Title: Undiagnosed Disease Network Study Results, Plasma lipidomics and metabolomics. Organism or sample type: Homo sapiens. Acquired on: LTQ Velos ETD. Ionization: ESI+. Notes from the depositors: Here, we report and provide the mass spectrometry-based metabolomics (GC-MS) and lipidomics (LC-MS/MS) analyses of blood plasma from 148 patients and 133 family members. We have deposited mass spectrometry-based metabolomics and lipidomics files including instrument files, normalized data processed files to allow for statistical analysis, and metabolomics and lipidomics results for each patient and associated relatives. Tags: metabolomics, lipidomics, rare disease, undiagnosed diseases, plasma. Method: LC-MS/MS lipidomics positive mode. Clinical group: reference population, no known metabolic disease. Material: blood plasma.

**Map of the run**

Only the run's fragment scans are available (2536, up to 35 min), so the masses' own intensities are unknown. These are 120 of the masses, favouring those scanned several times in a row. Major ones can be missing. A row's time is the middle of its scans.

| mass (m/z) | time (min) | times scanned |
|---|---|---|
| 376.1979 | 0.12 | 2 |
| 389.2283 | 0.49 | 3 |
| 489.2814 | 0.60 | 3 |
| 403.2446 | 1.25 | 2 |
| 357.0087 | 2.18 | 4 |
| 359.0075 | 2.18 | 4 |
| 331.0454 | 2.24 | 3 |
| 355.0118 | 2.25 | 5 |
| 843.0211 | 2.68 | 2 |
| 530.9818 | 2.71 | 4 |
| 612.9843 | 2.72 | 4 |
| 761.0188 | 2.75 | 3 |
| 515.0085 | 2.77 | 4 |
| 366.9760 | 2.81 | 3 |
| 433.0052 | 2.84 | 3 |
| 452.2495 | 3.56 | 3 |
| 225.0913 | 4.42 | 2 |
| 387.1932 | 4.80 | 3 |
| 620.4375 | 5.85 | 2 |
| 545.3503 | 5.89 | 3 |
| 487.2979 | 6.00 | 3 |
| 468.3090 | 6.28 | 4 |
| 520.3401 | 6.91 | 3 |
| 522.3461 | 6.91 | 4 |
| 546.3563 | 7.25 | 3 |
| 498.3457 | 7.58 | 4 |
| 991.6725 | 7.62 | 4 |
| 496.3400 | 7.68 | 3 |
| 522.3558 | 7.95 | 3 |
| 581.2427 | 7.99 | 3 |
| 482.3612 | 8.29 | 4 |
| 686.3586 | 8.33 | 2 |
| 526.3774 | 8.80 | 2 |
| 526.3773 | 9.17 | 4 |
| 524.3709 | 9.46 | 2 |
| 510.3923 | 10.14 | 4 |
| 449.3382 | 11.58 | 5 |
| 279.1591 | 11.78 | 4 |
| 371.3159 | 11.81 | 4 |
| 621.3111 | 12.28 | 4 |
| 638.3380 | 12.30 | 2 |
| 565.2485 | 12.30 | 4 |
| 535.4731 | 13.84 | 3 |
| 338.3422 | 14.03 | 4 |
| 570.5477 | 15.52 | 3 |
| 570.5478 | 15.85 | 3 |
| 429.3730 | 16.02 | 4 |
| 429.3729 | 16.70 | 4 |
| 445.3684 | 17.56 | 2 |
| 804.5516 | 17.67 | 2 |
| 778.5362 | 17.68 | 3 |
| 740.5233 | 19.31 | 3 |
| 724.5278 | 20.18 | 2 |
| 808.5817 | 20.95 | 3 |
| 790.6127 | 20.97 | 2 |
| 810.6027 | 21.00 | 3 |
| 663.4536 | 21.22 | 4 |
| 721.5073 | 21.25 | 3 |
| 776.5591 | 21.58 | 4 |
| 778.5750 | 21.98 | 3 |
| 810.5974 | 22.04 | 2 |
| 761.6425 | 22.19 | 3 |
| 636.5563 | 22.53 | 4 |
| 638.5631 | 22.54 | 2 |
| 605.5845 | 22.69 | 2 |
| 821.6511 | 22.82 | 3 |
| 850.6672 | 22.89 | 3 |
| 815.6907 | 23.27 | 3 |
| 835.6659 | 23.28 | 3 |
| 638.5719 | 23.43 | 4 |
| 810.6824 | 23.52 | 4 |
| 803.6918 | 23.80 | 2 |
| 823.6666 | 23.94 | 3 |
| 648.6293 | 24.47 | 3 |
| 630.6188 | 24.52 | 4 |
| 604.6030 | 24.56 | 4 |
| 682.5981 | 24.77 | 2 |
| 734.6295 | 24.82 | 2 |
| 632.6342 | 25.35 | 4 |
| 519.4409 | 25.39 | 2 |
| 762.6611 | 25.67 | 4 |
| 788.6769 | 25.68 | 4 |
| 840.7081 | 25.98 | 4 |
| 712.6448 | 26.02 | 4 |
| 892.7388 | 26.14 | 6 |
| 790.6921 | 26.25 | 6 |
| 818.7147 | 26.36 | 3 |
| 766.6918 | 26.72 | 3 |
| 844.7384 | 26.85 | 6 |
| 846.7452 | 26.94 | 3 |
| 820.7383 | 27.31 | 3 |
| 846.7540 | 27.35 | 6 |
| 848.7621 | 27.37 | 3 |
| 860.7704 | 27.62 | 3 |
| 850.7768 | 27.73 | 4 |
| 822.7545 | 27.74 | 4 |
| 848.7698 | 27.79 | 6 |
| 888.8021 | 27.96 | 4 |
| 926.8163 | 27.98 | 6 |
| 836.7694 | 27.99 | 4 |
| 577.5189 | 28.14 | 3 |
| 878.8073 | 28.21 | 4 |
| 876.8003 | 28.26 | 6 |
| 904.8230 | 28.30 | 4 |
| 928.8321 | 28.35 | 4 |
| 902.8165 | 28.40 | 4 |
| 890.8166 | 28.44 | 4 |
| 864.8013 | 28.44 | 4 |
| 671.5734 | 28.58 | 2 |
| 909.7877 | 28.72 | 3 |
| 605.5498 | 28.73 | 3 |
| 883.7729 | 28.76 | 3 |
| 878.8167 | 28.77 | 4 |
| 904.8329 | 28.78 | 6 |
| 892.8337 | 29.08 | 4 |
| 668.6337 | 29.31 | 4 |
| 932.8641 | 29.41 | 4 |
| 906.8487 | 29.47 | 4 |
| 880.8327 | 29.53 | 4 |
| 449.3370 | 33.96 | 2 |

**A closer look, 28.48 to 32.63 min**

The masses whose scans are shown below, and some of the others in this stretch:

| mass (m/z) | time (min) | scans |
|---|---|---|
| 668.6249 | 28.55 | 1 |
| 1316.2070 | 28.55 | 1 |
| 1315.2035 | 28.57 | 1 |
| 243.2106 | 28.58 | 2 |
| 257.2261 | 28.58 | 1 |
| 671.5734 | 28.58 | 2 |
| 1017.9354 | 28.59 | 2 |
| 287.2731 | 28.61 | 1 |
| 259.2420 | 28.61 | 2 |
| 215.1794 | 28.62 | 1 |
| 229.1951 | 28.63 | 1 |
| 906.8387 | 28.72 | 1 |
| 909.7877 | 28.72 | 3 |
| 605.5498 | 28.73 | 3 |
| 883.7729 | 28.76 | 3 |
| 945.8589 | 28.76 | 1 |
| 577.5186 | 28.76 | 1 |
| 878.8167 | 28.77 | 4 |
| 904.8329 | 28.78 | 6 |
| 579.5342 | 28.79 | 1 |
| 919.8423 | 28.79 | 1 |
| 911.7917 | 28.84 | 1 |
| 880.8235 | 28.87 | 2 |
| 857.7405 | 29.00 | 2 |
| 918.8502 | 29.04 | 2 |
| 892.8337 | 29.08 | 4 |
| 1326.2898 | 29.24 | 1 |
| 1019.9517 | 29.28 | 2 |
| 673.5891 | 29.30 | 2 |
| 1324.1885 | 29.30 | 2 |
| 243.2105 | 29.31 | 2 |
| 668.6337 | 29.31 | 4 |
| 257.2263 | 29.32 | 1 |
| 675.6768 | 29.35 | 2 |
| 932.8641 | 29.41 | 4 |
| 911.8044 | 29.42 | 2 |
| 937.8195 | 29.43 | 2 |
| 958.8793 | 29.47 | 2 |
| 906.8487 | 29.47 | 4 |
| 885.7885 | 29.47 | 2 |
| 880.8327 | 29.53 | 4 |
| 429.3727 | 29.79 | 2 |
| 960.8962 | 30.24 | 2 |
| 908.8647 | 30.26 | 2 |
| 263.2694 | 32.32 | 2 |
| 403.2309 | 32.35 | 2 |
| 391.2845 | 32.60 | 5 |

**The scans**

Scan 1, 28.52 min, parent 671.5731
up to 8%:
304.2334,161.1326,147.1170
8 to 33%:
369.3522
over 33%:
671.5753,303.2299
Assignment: Peaks explained: 369.3522 C27H45+, 303.2299 C18H32NaO2+, 161.1326 C12H17+, 147.1170 C11H15+. A weak lead: CE 18:2, C45H76O2, [M+Na]+. (p = 0.58)

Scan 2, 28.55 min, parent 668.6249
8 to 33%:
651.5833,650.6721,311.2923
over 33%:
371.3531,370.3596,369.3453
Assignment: Tentative composition C45H80NO2+. The selected precursor is its M+2 isotope peak.

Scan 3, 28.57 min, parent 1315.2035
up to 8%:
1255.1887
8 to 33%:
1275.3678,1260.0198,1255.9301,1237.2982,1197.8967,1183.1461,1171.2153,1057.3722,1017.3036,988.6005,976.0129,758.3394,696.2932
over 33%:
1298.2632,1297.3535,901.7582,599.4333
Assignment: Ion formula C90H156NO4+; adduct and structure open. This ion alone may not settle the call.

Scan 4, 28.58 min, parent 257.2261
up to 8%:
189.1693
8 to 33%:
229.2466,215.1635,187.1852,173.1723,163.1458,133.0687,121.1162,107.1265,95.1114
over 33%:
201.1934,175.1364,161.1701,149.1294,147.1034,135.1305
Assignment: Ion formula C19H29+; adduct and structure open. A better scan would help confirm this. Much of the strong signal is not assigned to this ion.

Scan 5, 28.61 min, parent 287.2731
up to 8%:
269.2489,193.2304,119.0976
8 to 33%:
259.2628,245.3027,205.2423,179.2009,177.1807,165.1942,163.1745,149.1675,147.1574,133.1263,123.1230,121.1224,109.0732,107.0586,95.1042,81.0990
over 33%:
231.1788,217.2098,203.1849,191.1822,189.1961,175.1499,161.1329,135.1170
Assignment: Ion formula C21H35+; adduct and structure open. A better scan would help confirm this. Much of the strong signal is not assigned to this ion.

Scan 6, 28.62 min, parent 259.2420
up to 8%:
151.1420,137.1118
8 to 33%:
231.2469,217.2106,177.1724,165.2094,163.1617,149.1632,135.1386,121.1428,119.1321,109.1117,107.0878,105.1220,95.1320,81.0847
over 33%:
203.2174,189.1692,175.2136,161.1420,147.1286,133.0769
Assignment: Ion formula C19H31+; adduct and structure open. A better scan would help confirm this. Much of the strong signal is not assigned to this ion.

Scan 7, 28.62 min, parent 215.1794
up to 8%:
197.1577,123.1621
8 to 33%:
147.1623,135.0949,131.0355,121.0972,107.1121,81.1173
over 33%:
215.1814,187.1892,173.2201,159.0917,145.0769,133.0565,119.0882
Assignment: Not annotated.

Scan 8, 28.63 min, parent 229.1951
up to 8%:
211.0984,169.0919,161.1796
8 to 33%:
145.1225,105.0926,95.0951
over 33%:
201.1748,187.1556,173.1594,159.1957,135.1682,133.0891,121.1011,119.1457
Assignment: Small ions: 121.1011 C9H13+.

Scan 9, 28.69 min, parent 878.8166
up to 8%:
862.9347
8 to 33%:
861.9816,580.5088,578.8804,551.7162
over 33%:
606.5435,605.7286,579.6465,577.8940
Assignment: Tentative composition C55H108NO6+.

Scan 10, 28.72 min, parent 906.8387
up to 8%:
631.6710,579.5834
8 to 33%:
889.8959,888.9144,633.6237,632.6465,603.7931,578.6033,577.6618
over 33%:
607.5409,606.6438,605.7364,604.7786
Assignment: Tentative composition C57H110NO6+. The selected precursor is its M+2 isotope peak.

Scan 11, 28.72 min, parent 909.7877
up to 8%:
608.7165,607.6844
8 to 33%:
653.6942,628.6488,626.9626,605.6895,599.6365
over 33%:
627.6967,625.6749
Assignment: Ion formula C57H106NaO6+; adduct and structure open. A better scan would help confirm this.

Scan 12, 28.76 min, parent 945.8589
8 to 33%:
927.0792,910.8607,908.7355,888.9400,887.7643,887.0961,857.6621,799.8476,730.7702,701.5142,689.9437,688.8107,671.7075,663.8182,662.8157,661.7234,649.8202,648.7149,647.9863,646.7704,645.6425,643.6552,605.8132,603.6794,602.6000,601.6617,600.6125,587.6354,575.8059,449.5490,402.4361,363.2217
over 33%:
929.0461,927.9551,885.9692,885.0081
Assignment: Tentative composition C59H113N2O6+. This ion alone may not settle the call.

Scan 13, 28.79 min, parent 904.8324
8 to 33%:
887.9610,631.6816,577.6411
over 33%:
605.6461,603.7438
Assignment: Tentative composition C57H110NO6+. A better scan would help confirm this. (p = 0.71)

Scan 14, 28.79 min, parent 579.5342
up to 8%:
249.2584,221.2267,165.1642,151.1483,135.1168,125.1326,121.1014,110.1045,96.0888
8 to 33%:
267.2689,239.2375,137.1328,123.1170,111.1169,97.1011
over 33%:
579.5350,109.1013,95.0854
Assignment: Tentative composition C37H71O4+.

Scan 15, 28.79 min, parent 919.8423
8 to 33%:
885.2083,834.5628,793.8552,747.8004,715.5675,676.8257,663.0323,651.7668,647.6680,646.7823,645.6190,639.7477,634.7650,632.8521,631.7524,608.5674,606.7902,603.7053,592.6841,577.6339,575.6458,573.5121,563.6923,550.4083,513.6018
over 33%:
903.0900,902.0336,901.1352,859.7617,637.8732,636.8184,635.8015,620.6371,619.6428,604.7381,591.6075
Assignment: Tentative composition C57H111N2O6+. This ion alone may not settle the call.

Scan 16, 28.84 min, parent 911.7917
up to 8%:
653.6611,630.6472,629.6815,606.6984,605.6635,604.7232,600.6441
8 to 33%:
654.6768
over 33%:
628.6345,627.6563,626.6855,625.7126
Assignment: Tentative composition C57H106NaO6+. The selected precursor is its M+2 isotope peak.

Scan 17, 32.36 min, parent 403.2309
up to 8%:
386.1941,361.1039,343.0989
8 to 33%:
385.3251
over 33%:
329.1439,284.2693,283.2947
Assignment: Tentative composition C20H35O8+. A better scan would help confirm this.

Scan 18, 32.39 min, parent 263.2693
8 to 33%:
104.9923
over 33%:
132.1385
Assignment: Tentative composition C14H35N2O2+. (p = 0.74)

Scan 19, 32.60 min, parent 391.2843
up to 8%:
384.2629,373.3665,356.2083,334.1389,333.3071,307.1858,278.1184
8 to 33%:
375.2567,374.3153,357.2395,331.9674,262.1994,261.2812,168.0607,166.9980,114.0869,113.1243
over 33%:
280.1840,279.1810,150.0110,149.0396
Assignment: Tentative composition C24H39O4+.

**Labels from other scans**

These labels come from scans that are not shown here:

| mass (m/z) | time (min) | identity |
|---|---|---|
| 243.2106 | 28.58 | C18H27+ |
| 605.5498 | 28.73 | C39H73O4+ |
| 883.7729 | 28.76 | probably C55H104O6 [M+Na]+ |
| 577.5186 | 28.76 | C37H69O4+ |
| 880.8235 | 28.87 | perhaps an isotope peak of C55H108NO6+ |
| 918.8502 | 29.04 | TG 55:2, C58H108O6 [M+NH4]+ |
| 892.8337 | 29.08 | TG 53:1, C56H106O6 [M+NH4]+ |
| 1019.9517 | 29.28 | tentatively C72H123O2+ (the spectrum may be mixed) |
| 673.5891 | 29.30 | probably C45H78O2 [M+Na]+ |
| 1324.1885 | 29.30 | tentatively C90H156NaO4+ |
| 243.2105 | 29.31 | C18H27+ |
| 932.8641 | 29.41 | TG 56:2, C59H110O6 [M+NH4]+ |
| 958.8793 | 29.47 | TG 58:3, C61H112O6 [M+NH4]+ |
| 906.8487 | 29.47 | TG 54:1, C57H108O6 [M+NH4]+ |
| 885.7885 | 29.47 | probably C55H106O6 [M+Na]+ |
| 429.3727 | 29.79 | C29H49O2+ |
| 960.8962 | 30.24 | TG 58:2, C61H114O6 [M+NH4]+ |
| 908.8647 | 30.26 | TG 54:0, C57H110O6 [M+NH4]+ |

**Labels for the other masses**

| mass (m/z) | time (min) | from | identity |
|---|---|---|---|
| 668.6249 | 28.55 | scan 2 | perhaps an isotope peak of C45H80NO2+ |
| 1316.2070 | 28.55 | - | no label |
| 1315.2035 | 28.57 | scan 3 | probably C90H156NO4+ |
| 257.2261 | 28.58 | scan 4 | probably C19H29+ (the spectrum may be mixed) |
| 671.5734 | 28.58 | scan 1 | tentatively CE 18:2, C45H76O2 [M+Na]+ |
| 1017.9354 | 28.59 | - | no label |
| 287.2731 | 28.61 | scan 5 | probably C21H35+ (the spectrum may be mixed) |
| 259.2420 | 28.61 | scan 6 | probably C19H31+ (the spectrum may be mixed) |
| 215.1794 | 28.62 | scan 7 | no label |
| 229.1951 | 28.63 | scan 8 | no label |
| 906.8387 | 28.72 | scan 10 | perhaps an isotope peak of C57H110NO6+ |
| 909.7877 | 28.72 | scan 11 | probably C57H106NaO6+ |
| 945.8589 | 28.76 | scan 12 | tentatively C59H113N2O6+ |
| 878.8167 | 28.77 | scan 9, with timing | probably [M+NH4]+ of the molecule that gives 883.7729 (C55H104O6) |
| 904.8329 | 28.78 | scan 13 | tentatively C57H110NO6+ |
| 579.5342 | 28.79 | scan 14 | tentatively C37H71O4+ |
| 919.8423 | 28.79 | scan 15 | tentatively C57H111N2O6+ |
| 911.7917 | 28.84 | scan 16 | perhaps an isotope peak of C57H106NaO6+ |
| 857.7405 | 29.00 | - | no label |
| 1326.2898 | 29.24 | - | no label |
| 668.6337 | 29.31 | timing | probably [M+NH4]+ of the molecule that gives 673.5891 (C45H78O2) |
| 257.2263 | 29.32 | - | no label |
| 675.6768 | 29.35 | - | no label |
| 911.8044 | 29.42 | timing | probably [M+Na]+ of the molecule that gives 906.8487 (TG 54:1) |
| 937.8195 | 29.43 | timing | probably [M+Na]+ of the molecule that gives 932.8641 (TG 56:2) |
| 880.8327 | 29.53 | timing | probably [M+NH4]+ of the molecule that gives 885.7885 (C55H106O6) |
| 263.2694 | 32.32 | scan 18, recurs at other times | tentatively C14H35N2O2+ (perhaps background, or a peak's tail) |
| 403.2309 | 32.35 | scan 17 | tentatively C20H35O8+ |
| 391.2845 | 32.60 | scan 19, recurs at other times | tentatively C24H39O4+ (perhaps background, or a peak's tail) |

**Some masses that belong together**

- At 28.76 min, 2 masses probably come from one molecule, C55H104O6: 883.7729 [M+Na]+ and 878.8167 [M+NH4]+.
- At 29.30 min, 2 masses probably come from one molecule, C45H78O2: 673.5891 [M+Na]+ and 668.6337 [M+NH4]+.
- At 29.41 min, 2 masses probably come from one molecule, TG 56:2 (C59H110O6): 932.8641 [M+NH4]+ and 937.8195 [M+Na]+.
- At 29.47 min, 2 masses probably come from one molecule, TG 54:1 (C57H108O6): 906.8487 [M+NH4]+ and 911.8044 [M+Na]+.
- At 29.47 min, 2 masses probably come from one molecule, C55H106O6: 885.7885 [M+Na]+ and 880.8327 [M+NH4]+.